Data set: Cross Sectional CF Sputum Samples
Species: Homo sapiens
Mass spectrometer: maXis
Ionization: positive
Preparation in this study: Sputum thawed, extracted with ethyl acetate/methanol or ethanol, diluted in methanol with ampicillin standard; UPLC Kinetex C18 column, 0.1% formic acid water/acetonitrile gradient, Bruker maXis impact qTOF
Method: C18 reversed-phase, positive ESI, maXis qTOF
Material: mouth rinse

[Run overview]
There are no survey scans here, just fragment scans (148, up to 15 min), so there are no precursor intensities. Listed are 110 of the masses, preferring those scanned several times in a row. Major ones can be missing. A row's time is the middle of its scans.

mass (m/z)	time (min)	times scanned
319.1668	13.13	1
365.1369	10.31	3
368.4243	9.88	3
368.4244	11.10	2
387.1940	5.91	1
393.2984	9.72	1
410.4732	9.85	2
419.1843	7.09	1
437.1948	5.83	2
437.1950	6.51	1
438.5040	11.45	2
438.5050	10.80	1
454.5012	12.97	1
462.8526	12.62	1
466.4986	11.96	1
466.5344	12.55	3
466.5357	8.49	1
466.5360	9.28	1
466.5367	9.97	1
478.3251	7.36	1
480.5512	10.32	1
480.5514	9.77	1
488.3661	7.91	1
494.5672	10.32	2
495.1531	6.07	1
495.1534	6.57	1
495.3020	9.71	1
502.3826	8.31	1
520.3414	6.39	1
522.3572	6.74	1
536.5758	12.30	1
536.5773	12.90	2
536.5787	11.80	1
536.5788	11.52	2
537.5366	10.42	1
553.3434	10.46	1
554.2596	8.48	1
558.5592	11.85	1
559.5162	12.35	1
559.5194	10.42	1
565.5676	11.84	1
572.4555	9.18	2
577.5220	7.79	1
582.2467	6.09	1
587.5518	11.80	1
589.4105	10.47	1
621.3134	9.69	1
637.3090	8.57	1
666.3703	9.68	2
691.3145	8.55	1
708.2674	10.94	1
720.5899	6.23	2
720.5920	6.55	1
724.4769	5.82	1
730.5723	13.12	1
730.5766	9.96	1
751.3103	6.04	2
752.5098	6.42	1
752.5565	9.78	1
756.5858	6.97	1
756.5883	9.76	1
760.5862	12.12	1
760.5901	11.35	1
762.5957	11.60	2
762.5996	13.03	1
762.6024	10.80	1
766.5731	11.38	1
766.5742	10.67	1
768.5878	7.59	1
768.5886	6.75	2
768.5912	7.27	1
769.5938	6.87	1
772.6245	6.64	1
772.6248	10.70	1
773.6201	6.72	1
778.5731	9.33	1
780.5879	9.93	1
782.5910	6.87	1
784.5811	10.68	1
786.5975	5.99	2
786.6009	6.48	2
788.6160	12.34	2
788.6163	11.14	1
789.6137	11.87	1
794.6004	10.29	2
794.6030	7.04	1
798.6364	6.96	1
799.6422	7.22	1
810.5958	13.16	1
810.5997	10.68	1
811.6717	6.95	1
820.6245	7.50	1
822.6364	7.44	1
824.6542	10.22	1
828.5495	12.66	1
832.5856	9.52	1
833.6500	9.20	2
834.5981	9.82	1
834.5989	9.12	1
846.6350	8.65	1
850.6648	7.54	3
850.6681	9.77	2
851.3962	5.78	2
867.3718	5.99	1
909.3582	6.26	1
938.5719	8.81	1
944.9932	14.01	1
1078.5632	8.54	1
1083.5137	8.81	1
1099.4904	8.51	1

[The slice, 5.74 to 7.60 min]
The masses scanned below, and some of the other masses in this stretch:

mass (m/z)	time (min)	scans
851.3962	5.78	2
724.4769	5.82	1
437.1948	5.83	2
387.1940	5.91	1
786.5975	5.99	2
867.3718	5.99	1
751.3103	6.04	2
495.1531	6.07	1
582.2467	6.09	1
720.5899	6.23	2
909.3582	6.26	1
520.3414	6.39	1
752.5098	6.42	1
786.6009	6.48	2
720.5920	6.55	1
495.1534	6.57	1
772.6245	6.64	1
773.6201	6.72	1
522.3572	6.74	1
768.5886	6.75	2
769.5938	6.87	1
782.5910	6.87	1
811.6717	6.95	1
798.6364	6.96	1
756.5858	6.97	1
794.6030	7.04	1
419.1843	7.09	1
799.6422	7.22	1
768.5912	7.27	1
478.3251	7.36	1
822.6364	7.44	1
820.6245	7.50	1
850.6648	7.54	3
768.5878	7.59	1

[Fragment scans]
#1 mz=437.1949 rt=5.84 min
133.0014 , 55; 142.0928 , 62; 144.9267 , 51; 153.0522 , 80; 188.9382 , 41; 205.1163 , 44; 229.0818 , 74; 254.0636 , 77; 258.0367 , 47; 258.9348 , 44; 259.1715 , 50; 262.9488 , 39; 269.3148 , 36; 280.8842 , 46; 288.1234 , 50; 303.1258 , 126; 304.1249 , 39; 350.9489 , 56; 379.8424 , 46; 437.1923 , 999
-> Ion formula probably C24H30NaO6+. This scan alone may not settle the call.

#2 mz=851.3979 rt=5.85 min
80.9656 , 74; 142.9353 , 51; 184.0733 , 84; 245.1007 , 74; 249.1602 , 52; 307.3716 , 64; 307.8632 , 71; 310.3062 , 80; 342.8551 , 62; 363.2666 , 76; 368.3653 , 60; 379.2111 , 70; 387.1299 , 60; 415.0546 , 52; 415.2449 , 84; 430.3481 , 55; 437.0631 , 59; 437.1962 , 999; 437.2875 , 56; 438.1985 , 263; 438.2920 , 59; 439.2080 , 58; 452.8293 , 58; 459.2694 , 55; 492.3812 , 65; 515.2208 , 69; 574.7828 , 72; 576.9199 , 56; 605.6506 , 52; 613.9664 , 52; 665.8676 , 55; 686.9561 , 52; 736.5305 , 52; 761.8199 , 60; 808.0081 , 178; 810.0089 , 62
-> Ion formula probably C48H60NaO12+. This scan alone may not settle the call.
Peaks: 387.1299 C17H23O10+

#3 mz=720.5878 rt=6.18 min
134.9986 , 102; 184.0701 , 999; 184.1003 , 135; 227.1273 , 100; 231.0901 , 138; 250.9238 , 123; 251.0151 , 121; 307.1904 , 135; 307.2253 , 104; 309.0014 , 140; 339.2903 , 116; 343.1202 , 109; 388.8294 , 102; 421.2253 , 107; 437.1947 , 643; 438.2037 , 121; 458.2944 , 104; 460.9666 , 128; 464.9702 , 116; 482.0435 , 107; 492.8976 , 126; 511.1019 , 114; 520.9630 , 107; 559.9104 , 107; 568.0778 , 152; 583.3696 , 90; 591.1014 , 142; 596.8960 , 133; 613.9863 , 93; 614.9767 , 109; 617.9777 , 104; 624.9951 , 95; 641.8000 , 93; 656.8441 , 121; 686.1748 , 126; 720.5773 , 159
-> Ion formula probably C40H83NO7P+. Much of the strong signal is not assigned to this ion.

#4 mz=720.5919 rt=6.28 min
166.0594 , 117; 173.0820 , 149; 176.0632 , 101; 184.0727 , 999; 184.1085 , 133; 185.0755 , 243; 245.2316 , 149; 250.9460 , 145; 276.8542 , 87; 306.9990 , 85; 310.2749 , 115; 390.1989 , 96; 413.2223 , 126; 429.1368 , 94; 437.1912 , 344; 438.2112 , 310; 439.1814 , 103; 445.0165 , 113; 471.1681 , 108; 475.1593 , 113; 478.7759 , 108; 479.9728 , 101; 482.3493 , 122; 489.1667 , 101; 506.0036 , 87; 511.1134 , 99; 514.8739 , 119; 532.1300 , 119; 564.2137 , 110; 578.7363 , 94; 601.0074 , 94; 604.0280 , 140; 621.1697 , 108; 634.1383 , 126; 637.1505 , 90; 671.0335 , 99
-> Level 3: PC O-32:0 | C40H82NO7P | [M+H]+.
Peaks: 310.2749 C19H36NO2+ | 184.1085 C6H19NO3P+

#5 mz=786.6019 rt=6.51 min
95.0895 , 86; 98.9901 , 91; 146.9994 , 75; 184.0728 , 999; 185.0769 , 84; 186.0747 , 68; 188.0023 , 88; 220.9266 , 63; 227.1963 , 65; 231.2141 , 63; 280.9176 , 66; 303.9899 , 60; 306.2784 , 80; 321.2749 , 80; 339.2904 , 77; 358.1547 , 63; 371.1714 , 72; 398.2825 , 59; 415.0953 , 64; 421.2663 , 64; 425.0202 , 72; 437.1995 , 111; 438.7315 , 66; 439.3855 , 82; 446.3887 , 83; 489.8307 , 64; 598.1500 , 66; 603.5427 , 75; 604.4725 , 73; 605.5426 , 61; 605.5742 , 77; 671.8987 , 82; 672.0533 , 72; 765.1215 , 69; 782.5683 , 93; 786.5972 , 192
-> [M+H]+ of PC 36:2, C44H84NO8P (rule-based lipid annotation).
Peaks: 786.5972 C44H85NO8P+ (precursor) | 604.4725 C33H67NO6P+ | 358.1547 C20H25NO3P+ | 339.2904 C21H39O3+ | 306.2784 C20H36NO+

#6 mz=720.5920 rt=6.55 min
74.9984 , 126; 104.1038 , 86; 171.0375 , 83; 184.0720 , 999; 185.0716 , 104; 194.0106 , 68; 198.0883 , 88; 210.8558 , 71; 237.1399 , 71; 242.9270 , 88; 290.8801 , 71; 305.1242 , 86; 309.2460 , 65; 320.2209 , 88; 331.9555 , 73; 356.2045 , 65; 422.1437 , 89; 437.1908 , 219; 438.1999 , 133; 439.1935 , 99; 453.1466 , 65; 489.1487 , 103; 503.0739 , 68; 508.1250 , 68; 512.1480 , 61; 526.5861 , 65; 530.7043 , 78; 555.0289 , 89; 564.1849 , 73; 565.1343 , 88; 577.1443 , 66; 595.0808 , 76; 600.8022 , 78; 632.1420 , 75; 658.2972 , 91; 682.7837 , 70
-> Level 3: PC O-32:0 | C40H82NO7P | [M+H]+.
Peaks: 320.2209 C19H30NO3+ | 198.0883 C6H17NO4P+

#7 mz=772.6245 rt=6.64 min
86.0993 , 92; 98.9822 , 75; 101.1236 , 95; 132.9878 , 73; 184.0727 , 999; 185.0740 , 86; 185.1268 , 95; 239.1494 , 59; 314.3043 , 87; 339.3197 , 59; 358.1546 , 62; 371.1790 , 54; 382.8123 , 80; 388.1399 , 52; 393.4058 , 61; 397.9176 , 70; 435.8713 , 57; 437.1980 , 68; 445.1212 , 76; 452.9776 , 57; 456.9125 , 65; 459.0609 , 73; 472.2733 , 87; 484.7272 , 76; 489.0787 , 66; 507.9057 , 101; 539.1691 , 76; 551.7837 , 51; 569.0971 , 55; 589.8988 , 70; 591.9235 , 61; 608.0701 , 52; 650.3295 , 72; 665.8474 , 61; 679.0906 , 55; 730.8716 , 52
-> [M+H]+ of PC O-36:2, C44H86NO7P (rule-based lipid annotation). Only the total of carbons and double bonds is known.
Peaks: 314.3043 C19H40NO2+

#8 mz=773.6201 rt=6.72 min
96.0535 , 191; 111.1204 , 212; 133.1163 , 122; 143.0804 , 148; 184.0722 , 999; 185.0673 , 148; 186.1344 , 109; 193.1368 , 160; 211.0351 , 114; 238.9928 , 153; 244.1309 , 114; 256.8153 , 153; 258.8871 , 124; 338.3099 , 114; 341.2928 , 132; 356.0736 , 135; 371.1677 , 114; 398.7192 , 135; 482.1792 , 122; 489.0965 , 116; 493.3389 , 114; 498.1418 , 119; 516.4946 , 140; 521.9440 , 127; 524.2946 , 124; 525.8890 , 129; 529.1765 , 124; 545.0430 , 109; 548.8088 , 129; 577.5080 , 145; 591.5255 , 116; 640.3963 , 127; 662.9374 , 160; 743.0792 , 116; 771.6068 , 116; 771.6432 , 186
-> Ion formula probably C44H87NO7P+. The selected precursor is its M+1 isotope peak.

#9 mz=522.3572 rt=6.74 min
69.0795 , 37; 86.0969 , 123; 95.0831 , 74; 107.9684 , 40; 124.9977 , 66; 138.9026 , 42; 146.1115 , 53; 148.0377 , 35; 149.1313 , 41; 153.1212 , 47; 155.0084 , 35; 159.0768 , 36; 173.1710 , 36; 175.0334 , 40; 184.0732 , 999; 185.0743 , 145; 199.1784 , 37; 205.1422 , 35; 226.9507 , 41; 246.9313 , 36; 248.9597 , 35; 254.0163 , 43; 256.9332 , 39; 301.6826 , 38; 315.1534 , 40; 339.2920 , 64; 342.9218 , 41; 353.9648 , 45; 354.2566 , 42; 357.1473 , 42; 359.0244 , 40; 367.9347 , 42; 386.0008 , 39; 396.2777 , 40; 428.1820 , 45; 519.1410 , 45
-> Ion formula C26H53NO7P+; adduct and structure open. Class: Glycerophospholipids.
Peaks: 149.1313 C11H17+ | 86.0969 C5H12N+

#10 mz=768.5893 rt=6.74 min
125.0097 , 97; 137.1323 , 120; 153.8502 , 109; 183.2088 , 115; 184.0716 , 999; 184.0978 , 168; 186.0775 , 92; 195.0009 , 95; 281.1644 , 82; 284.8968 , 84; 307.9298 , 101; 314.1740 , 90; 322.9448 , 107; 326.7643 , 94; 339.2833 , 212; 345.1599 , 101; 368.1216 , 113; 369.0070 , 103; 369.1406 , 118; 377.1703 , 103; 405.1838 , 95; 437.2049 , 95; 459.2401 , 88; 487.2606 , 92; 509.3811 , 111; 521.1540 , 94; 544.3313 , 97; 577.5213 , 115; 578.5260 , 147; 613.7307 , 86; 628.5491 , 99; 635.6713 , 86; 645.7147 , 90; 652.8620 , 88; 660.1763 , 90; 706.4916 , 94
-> Lipid: PC O-36:4 (C44H82NO7P, [M+H]+). Sum composition; the individual chains are not resolved.
Peaks: 578.5260 C33H73NO4P+ | 577.5213 C37H69O4+ | 377.1703 C17H30O7P+ | 345.1599 C20H26O3P+ | 184.0978 C9H14NO3+ | 137.1323 C10H17+

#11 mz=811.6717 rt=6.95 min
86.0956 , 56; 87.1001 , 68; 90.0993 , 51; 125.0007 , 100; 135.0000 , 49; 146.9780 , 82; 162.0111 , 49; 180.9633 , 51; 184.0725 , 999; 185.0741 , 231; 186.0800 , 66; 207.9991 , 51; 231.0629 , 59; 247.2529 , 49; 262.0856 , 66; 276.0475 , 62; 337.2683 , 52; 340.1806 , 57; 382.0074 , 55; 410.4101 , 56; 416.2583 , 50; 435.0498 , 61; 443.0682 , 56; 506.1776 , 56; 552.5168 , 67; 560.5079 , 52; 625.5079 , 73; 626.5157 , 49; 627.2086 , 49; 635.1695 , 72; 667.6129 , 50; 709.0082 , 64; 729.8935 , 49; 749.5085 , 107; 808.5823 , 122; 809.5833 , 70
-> Likely the lipid SM 42:3;O2 (C47H91N2O6P, [M+H]+).
Peaks: 625.5079 C36H70N2O4P+ | 207.9991 C5H7NO6P+ | 180.9633 C2H2N2O6P+ | 125.0007 C2H6O4P+ | 86.0956 C5H12N+

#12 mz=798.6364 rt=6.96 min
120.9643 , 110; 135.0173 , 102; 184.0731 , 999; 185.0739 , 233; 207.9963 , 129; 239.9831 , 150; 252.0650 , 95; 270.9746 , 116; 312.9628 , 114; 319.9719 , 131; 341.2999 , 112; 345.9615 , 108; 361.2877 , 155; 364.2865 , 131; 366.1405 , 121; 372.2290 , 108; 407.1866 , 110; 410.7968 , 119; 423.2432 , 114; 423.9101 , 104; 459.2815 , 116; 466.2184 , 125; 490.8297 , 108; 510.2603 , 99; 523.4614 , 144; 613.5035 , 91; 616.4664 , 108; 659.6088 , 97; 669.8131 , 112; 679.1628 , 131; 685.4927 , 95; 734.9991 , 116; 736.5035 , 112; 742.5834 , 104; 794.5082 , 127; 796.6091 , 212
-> [M+H]+ of PC O-38:3, C46H88NO7P (rule-based lipid annotation). Sum composition; the individual chains are not resolved.
Peaks: 659.6088 C40H84O4P+ | 616.4664 C34H67NO6P+ | 372.2290 C19H35NO4P+ | 364.2865 C22H38NO3+

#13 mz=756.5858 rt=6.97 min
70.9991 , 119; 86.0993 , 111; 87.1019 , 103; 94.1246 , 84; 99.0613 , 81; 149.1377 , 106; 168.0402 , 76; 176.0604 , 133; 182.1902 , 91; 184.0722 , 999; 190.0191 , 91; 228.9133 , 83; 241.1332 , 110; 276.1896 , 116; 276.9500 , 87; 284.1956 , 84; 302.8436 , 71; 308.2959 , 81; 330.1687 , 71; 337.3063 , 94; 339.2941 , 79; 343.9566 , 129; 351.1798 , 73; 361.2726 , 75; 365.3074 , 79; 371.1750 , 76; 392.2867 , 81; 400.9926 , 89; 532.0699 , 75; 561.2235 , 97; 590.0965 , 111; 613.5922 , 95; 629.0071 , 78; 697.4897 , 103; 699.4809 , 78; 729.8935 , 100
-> Ion formula probably C43H83NO7P+. This scan alone may not settle the call.
Peaks: 613.5922 C42H77O2+ | 371.1750 C22H28O3P+ | 361.2726 C23H37O3+ | 308.2959 C20H38NO+ | 182.1902 C12H24N+

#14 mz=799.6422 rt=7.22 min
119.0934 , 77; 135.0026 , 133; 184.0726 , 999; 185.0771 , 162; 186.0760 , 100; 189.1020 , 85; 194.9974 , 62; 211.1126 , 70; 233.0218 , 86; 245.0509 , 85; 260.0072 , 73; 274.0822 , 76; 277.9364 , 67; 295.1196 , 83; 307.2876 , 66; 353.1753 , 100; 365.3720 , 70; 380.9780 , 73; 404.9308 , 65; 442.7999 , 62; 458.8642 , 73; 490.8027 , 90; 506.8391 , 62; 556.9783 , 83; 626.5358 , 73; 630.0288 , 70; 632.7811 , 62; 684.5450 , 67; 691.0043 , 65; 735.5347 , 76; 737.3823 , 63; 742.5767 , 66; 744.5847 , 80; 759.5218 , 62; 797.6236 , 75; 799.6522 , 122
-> A weak lead: PC O-38:3, C46H88NO7P, [M+H]+. The selected precursor is its M+1 isotope peak.

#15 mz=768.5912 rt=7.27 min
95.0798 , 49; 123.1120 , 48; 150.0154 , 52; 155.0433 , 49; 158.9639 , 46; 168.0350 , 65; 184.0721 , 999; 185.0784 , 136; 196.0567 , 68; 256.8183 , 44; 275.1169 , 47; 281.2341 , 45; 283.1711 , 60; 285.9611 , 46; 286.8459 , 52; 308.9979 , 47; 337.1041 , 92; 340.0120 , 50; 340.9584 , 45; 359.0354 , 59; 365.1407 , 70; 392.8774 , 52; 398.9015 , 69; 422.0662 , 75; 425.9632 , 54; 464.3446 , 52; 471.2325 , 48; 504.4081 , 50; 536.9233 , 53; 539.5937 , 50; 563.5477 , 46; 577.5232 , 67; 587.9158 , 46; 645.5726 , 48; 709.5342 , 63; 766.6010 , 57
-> ether phosphatidylcholine; PC O-36:4; C44H82NO7P; [M+H]+.
Peaks: 283.1711 C19H23O2+

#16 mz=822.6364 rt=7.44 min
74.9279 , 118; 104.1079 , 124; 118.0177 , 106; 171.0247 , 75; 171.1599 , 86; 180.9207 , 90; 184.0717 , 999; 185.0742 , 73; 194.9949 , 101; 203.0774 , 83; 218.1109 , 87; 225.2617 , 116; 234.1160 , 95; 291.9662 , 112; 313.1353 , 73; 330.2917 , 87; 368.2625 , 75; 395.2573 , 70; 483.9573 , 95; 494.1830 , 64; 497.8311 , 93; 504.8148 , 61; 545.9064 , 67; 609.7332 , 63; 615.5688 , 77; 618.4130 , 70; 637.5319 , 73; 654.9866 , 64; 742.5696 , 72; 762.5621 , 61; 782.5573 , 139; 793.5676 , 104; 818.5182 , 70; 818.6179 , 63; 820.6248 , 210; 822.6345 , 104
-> Level 3: PC O-40:5 | C48H88NO7P | [M+H]+. Sum composition; the individual chains are not resolved.
Peaks: 822.6345 C48H89NO7P+ (precursor) | 742.5696 C42H81NO7P+ | 637.5319 C39H74O4P+ | 615.5688 C41H75O3+ | 104.1079 C5H14NO+

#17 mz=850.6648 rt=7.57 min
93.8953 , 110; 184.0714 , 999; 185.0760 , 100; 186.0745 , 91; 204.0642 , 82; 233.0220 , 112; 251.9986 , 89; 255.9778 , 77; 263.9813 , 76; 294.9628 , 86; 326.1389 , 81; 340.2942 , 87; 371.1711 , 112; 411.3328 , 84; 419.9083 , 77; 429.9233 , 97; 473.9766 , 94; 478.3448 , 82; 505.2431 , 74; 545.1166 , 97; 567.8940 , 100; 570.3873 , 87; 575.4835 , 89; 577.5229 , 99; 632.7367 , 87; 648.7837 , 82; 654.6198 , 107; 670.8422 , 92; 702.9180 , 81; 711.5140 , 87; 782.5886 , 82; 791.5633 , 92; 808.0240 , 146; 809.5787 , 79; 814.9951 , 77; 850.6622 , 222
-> [M+H]+ of PC O-42:5, C50H92NO7P (rule-based lipid annotation).
Peaks: 850.6622 C50H93NO7P+ (precursor) | 654.6198 C44H80NO2+ | 478.3448 C28H49NO3P+ | 326.1389 C19H20NO4+

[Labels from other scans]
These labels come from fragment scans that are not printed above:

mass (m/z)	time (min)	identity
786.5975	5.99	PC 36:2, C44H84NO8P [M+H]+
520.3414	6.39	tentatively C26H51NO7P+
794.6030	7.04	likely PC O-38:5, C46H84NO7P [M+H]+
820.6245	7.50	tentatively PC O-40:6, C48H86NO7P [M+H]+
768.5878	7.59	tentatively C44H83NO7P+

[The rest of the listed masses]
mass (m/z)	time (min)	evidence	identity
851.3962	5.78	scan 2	tentatively C48H60NaO12+
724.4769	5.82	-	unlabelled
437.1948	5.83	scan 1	tentatively C24H30NaO6+
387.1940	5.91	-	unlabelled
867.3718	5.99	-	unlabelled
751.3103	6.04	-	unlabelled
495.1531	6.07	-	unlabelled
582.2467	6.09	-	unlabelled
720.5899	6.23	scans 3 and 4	PC O-32:0, C40H82NO7P [M+H]+
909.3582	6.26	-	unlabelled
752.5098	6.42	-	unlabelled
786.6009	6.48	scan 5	PC 36:2, C44H84NO8P [M+H]+
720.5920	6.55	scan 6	PC O-32:0, C40H82NO7P [M+H]+
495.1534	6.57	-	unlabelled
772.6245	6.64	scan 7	PC O-36:2, C44H86NO7P [M+H]+
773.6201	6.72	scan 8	perhaps an isotope peak of C44H87NO7P+
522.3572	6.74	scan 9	C26H53NO7P+
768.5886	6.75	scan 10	PC O-36:4, C44H82NO7P [M+H]+
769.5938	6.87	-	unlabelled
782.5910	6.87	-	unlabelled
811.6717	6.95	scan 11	likely SM 42:3;O2, C47H91N2O6P [M+H]+
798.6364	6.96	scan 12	PC O-38:3, C46H88NO7P [M+H]+
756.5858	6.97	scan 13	tentatively C43H83NO7P+
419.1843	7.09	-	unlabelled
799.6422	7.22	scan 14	perhaps an isotope peak of C46H89NO7P+
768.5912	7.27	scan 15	PC O-36:4, C44H82NO7P [M+H]+
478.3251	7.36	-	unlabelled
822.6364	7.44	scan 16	PC O-40:5, C48H88NO7P [M+H]+
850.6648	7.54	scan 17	PC O-42:5, C50H92NO7P [M+H]+